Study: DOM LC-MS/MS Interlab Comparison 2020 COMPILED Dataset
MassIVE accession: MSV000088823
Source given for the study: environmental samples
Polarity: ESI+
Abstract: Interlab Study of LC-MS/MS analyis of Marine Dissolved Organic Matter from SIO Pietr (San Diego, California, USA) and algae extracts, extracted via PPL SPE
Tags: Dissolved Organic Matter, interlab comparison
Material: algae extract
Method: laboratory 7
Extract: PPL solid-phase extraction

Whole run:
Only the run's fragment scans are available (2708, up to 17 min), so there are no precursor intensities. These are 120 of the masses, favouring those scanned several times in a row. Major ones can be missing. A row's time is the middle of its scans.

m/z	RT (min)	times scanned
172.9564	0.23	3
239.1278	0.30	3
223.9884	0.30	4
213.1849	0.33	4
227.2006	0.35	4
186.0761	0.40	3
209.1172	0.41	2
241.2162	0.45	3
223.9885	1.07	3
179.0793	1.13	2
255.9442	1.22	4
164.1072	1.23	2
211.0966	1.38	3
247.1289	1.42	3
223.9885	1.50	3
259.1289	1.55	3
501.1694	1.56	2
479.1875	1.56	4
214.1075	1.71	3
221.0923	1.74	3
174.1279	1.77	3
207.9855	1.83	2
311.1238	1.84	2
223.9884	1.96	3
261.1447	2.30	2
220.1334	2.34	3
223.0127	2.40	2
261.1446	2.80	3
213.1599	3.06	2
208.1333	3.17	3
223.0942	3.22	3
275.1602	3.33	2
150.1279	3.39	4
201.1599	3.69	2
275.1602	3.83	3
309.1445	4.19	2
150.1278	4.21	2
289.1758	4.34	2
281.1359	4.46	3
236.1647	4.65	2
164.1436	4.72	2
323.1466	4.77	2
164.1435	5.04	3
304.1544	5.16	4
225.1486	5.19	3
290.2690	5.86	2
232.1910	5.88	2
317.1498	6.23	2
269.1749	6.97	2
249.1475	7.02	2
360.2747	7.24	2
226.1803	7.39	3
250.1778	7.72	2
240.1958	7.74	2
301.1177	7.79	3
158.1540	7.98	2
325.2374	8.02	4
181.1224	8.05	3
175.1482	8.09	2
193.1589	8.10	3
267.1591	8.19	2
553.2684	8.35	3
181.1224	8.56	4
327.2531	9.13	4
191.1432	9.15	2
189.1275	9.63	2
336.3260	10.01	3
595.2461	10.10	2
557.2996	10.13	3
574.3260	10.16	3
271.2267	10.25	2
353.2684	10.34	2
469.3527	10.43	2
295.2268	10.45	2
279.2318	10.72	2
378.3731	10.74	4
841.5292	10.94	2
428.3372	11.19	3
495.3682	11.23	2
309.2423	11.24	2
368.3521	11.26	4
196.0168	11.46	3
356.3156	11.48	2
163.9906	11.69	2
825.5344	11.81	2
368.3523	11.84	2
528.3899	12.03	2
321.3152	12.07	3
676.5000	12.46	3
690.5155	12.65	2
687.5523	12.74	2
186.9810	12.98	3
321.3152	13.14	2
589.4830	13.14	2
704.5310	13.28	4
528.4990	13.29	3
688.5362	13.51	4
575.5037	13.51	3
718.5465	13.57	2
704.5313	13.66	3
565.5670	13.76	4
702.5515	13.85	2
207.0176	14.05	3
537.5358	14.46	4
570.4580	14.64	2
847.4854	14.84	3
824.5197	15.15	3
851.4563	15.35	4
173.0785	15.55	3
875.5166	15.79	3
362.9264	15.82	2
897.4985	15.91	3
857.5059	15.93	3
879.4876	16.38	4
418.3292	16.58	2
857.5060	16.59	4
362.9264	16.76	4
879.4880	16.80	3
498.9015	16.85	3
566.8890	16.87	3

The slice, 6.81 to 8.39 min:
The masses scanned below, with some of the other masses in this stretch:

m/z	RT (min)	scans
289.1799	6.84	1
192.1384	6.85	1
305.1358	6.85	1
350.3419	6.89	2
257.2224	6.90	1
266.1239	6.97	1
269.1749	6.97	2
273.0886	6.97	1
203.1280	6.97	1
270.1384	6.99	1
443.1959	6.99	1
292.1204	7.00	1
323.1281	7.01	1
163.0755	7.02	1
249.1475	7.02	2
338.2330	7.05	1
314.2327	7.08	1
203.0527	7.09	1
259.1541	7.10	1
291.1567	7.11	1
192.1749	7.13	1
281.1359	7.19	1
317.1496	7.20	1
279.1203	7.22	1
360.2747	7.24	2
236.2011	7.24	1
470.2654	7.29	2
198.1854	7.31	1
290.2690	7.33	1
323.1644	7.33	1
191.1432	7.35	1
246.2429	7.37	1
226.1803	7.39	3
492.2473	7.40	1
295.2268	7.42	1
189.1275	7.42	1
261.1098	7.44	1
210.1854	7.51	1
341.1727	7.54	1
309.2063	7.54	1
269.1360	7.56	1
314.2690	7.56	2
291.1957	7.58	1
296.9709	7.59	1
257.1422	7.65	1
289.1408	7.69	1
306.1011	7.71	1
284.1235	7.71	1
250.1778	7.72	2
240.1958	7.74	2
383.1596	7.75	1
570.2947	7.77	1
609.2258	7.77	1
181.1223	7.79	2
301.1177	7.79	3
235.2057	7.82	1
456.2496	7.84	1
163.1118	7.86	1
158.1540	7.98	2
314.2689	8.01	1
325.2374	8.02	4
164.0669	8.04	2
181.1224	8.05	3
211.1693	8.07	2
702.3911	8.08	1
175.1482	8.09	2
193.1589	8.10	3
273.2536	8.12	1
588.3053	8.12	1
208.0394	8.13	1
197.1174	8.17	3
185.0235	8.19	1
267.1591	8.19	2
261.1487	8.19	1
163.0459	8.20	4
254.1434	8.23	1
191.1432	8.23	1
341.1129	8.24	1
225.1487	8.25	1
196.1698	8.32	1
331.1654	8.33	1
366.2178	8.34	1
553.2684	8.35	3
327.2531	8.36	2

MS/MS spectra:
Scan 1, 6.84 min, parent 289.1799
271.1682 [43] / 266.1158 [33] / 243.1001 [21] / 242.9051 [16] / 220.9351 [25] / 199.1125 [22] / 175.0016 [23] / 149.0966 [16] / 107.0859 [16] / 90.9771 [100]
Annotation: Small ions: 149.0966 C10H13O+, 107.0859 C8H11+.

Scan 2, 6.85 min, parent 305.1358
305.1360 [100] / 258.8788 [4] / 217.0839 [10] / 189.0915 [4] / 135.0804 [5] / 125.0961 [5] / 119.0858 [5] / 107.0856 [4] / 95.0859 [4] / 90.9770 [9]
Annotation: Ion C15H22NaO5+, likely [M+Na]+ of C15H22O5; structure open. Estimated probability 1.00.
Chance of each structure for C15H22O5 [M+Na]+:
artemisinin, CC1CCC2C(C)C(=O)OC3OC4(C)CCC1C32OO4 0.46
CC1CCC2C(C)C(=O)OC3OC4(C)OC32C1CC4O 0.10
CCC1C(=O)OC2OC3(C)CCC4CCCC1C42OO3 0.08
CC(C=CC1(O)C2(C)COC1(C)CC(O)C2)=CC(=O)O 0.05
other 0.31

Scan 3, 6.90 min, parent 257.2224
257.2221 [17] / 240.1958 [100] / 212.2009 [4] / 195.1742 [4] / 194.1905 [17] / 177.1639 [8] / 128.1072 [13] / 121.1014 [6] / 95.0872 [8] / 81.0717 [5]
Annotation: Ion C14H29N2O2+, likely [M+H]+ of C14H28N2O2; structure open. Estimated probability 0.78. Likely class: Fatty Acyls.
Chance of each structure:
tetradecanediamide, NC(=O)CCCCCCCCCCCCC(N)=O as [M+H]+ 0.44
13-cyanotridecanoic acid, N#CCCCCCCCCCCCCC(=O)O as [M+NH4]+ 0.07
other 0.49

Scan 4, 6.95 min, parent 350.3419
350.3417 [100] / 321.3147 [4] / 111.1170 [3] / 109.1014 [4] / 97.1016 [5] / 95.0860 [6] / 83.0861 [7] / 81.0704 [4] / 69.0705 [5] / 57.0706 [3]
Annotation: Composition C23H44NO+; not identified further. Estimated probability 0.99.

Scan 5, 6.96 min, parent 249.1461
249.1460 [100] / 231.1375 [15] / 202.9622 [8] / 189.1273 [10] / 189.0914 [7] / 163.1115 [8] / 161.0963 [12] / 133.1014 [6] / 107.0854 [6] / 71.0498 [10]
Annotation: Ion C13H22NaO3+, likely [M+Na]+ of C13H22O3; structure open. This ion alone may not settle the call. Estimated probability 0.85.

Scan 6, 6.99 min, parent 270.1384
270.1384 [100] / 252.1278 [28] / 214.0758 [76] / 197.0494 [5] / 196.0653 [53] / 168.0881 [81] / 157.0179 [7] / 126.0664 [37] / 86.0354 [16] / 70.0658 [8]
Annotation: Ion C11H20N5OS+, likely [M+H]+ of C11H19N5OS; structure open. Estimated probability 0.99. Likely class: Triazines.
Chance of each structure for C11H19N5OS [M+H]+:
CS(=O)c1nc(NC2CC2)nc(NC(C)(C)C)n1 0.49
other 0.51

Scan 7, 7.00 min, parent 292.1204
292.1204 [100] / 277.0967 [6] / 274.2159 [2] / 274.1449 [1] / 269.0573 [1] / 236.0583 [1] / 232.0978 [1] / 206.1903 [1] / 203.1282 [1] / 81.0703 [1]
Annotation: Appears at about the same time as scan 6, and together they fit one molecule, C11H19N5OS, as [M+H]+ there and [M+Na]+ here. So this ion is probably C11H19N5NaOS+.

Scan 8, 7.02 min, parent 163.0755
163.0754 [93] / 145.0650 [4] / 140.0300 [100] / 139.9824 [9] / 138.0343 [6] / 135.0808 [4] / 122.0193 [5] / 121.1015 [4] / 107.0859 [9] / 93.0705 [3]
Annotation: Composition C10H11O2+; not identified further. This scan alone may not settle the call.

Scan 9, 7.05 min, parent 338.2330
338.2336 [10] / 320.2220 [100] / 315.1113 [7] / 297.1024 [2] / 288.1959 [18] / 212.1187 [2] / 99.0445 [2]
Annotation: Ion C19H32NO4+, likely [M+H]+ of C19H31NO4; structure open. Estimated probability 0.97.
Chance of each structure for C19H31NO4 [M+H]+:
CCCCCC(O)C=Cc1ocnc1CCCCCCC(=O)OC 0.45
COC(=O)CCCCC(O)CCCCCCc1ccc(O)c(C)n1 (in silico) 0.05
other 0.50

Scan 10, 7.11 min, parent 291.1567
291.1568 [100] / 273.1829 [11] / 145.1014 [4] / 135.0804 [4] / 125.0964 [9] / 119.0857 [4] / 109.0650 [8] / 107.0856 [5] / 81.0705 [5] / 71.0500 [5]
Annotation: Ion C15H24NaO4+, likely [M+Na]+ of C15H24O4; structure open. Estimated probability 0.81.

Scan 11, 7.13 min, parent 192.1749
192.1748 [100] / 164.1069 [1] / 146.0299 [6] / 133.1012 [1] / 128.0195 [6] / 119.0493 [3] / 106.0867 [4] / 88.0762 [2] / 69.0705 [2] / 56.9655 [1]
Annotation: Losses from the precursor: C3H9N to 133.1012. Small ions: 133.1012 C10H13+, 69.0705 C5H9+.

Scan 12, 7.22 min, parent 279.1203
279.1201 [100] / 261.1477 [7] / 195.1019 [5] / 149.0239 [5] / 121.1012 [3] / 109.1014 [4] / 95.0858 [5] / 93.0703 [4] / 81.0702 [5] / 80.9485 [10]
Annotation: Composition C13H20NaO5+; not identified further. This ion alone may not settle the call. Estimated probability 0.98.

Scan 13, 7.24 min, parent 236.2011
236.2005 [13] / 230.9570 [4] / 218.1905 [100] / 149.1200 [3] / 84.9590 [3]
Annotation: Ion C15H26NO+, likely [M+H]+ of C15H25NO; structure open. Estimated probability 0.90.

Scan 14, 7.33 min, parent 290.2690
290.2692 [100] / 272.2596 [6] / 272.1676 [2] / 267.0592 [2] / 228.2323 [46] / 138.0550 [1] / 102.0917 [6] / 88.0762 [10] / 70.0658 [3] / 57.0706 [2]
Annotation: Losses from the precursor: H2O to 272.2596. Assigned product ions: 228.2323 C14H30NO+, 88.0762 C4H10NO+. Likely 2-[decyl-[2-(2-hydroxyethoxy)ethyl]amino]ethanol, CCCCCCCCCCN(CCO)CCOCCO or a close isomer (C16H35NO3, [M+H]+). Estimated probability 0.71.

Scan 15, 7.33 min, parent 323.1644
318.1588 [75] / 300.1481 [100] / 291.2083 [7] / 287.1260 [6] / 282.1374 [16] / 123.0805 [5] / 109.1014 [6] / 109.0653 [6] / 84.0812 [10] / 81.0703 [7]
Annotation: Small ions: 109.1014 C8H13+, 109.0653 C7H9O+, 84.0812 C5H10N+, 81.0703 C6H9+.

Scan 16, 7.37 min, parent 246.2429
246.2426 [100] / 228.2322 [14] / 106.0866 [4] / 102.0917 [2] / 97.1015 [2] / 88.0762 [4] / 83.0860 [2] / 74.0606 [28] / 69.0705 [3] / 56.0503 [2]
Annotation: Assigned ions: 228.2322 C14H30NO+, 106.0866 C4H12NO2+, 88.0762 C4H10NO+, 83.0860 C6H11+, 74.0606 C3H8NO+, 69.0705 C5H9+. Ion C14H32NO2+, likely [M+H]+ of C14H31NO2; structure open. Estimated probability 0.95. Likely class: Organonitrogen compounds.
Chance of each structure for C14H31NO2 [M+H]+:
2-(2-hydroxyethylamino)dodecan-1-ol, CCCCCCCCCCC(CO)NCCO 0.34
1-(2-hydroxyethylamino)dodecan-2-ol, CCCCCCCCCCC(O)CNCCO 0.09
other 0.57

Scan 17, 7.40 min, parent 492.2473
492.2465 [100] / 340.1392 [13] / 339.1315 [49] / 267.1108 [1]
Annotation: Composition C26H35N3NaO5+; not identified further. This ion alone may not settle the call. Estimated probability 0.90.

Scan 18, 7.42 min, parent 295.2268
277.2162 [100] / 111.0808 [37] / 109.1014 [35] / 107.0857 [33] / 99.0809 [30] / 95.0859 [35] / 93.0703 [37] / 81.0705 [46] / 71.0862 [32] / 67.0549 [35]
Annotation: Peaks explained: 277.2162 C18H29O2+, 109.1014 C8H13+, 95.0859 C7H11+, 93.0703 C7H9+, 81.0705 C6H9+, 67.0549 C5H7+. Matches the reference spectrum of FA 18:3;O: C18H30O3, ion [M+H]+. (fatty acid)

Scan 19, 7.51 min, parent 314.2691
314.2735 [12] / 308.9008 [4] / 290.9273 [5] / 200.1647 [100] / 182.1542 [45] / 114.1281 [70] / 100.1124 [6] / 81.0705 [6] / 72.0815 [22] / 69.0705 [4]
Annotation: Composition C18H36NO3+; not identified further. Estimated probability 0.99.

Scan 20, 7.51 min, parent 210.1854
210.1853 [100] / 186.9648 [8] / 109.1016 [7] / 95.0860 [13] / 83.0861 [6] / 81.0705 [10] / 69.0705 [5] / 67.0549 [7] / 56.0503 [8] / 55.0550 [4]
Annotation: Assigned ions: 109.1016 C8H13+, 95.0860 C7H11+, 83.0861 C6H11+, 81.0705 C6H9+, 67.0549 C5H7+, 56.0503 C3H6N+. Composition C13H24NO+; not identified further. Estimated probability 0.99.

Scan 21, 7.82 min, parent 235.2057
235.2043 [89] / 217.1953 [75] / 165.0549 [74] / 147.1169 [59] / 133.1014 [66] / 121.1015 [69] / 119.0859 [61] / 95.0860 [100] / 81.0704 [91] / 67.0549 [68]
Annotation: Assigned ions: 217.1953 C16H25+, 121.1015 C9H13+, 95.0860 C7H11+, 81.0704 C6H9+. Composition C16H27O+; not identified further. Estimated probability 0.99.

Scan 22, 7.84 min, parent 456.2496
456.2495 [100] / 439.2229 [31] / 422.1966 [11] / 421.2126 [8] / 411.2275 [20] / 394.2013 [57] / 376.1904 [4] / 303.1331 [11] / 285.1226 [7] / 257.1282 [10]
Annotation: Assigned ions: 439.2229 C25H31N2O5+, 394.2013 C24H28NO4+. Composition C25H34N3O5+; not identified further. Estimated probability 0.97.

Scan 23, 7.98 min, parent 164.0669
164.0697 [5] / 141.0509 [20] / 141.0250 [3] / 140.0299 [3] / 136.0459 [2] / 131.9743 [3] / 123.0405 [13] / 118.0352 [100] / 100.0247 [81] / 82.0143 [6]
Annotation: Probably not a sample metabolite as such: magnesium adduct ion, MgC6H10N3O+. Estimated probability 0.65.

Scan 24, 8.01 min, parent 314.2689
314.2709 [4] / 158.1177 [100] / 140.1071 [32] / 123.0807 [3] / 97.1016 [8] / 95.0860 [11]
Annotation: Composition C18H36NO3+; not identified further. Estimated probability 1.00.

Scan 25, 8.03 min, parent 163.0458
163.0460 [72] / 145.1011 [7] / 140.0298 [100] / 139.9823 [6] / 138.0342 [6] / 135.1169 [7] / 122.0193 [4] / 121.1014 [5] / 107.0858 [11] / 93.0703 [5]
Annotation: Unassigned.

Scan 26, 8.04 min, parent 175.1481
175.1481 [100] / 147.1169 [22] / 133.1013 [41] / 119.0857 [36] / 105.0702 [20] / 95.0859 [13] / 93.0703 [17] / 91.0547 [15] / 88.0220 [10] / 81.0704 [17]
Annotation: Peaks explained: 147.1169 C11H15+, 133.1013 C10H13+, 119.0857 C9H11+. Composition C13H19+; not identified further. May be an in-source fragment. Estimated probability 1.00.

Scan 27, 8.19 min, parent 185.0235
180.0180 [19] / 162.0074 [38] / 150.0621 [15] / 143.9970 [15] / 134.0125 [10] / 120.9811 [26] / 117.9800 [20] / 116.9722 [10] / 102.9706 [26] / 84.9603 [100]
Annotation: Probably not a sample metabolite as such: calcium adduct ion, CaC5H9N2O3+. Estimated probability 0.93.

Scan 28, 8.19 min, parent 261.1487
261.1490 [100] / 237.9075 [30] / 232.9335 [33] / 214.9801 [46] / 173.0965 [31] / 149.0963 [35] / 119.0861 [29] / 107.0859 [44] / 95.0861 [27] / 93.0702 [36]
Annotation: Composition C16H21O3+; not identified further. Estimated probability 0.99.

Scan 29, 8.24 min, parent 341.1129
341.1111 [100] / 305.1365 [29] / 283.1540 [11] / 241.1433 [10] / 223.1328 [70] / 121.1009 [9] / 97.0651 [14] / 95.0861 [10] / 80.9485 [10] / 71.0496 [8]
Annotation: Losses from the precursor: HCl to 305.1365. Small ions: 97.0651 C6H9O+, 95.0861 C7H11+, 71.0496 C4H7O+.

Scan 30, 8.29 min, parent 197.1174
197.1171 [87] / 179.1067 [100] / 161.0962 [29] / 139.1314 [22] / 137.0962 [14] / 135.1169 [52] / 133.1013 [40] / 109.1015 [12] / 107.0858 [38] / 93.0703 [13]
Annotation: Losses: H2O (water) to 179.1067. [M+H]+, C11H16O3, CC1(C)CC(O)CC2(C)OC(=O)C=C12, Loliolide [level 2]

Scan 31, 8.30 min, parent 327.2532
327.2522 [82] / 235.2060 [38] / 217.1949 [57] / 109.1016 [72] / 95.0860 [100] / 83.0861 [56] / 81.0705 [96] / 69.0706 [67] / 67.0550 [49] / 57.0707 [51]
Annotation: Composition C19H35O4+; not identified further. Estimated probability 1.00.

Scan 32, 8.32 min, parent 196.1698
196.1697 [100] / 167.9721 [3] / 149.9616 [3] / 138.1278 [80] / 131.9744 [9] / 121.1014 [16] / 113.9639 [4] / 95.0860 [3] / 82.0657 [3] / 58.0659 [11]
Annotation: Composition C12H22NO+; not identified further. Estimated probability 1.00.

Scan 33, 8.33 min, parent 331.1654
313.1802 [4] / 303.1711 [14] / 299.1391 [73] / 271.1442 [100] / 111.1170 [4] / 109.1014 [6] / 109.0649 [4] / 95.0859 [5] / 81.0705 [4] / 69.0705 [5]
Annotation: Losses from the precursor: CO to 303.1711, CH4O to 299.1391, C2H4O2 to 271.1442. Small ions: 109.1014 C8H13+, 95.0859 C7H11+, 69.0705 C5H9+. Ranked ion formulas (unconfirmed): C18H23N2O4+ 0.74. If right, neutral C18H22N2O4, [M+H]+.

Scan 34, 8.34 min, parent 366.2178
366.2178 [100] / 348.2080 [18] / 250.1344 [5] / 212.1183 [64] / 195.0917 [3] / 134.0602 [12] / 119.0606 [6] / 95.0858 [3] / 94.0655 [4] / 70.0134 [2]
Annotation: Ion C22H28N3O2+, likely [M+H]+ of C22H27N3O2; structure open. Estimated probability 0.87. Likely class: Benzene and substituted derivatives.

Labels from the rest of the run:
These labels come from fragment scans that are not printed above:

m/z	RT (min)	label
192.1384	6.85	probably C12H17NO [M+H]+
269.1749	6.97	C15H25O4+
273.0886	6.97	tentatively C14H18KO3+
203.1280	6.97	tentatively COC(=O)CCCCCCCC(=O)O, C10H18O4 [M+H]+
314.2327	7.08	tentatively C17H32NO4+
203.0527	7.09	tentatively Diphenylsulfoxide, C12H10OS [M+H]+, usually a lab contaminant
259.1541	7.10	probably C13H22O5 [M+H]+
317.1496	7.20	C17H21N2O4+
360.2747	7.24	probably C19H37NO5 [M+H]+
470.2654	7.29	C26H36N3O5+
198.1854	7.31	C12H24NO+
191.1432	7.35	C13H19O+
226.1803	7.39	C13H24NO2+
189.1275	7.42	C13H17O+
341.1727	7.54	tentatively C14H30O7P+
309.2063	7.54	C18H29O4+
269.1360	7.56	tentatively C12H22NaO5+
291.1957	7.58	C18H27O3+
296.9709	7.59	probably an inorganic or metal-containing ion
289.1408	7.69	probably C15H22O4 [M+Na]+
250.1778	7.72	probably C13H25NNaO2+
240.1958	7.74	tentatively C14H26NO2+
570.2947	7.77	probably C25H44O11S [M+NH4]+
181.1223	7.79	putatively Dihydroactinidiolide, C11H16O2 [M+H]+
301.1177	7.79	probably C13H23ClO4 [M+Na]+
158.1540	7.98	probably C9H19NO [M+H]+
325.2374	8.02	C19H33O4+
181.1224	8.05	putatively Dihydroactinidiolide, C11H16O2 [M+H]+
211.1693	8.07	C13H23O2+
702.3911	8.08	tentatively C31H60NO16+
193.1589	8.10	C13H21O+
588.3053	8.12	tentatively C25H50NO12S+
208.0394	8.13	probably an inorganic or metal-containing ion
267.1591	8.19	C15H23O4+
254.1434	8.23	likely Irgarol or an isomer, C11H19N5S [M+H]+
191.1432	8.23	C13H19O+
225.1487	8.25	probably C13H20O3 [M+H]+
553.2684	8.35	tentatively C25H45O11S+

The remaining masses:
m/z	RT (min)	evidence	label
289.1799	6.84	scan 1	unknown
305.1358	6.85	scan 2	probably C15H22O5 [M+Na]+
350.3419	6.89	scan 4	C23H44NO+
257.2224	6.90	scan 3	probably C14H28N2O2 [M+H]+
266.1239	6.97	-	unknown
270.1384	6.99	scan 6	probably C11H19N5OS [M+H]+
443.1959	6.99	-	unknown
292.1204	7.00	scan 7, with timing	probably [M+Na]+ of the molecule that gives 270.1384 (C11H19N5OS)
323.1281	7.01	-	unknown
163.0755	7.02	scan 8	probably C10H11O2+
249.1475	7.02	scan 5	probably C13H22O3 [M+Na]+
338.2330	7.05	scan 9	probably C19H31NO4 [M+H]+
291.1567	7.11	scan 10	probably C15H24O4 [M+Na]+
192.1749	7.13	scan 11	unknown
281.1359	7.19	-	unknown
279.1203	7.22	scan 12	probably C13H20NaO5+
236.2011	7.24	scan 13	probably C15H25NO [M+H]+
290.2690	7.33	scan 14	likely 2-[decyl-[2-(2-hydroxyethoxy)ethyl]amino]ethanol or an isomer, C16H35NO3 [M+H]+, usually a lab contaminant
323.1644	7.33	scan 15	unknown
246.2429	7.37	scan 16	probably C14H31NO2 [M+H]+
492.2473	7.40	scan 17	probably C26H35N3NaO5+
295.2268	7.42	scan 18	putatively FA 18:3;O, C18H30O3 [M+H]+
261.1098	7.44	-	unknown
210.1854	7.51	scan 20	C13H24NO+
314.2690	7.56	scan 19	C18H36NO3+
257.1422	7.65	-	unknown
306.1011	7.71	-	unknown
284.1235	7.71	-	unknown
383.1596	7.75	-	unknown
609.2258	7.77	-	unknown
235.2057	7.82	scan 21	C16H27O+
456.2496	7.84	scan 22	C25H34N3O5+
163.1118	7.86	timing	probably [M+H-H2O]+ of the molecule that gives 181.1223 (putatively Dihydroactinidiolide)
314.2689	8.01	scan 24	C18H36NO3+
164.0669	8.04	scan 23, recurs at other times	probably a magnesium adduct ion (perhaps background, or a peak's tail)
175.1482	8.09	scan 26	C13H19+
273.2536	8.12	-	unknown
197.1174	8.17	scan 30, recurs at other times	putatively Loliolide, C11H16O3 [M+H]+ (perhaps background, or a peak's tail)
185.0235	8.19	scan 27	probably a calcium adduct ion
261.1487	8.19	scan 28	C16H21O3+
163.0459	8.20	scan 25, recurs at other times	unknown (perhaps background, or a peak's tail)
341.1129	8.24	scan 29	unknown
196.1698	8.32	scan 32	C12H22NO+
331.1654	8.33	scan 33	unknown
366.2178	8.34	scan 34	probably C22H27N3O2 [M+H]+
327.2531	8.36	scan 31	C19H35O4+

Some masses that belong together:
- At 6.99 min, 2 masses probably come from one molecule, C11H19N5OS: 270.1384 [M+H]+ and 292.1204 [M+Na]+.
- At 7.79 min, 2 masses probably come from one molecule, putatively Dihydroactinidiolide (C11H16O2): 181.1223 [M+H]+ and 163.1118 [M+H-H2O]+.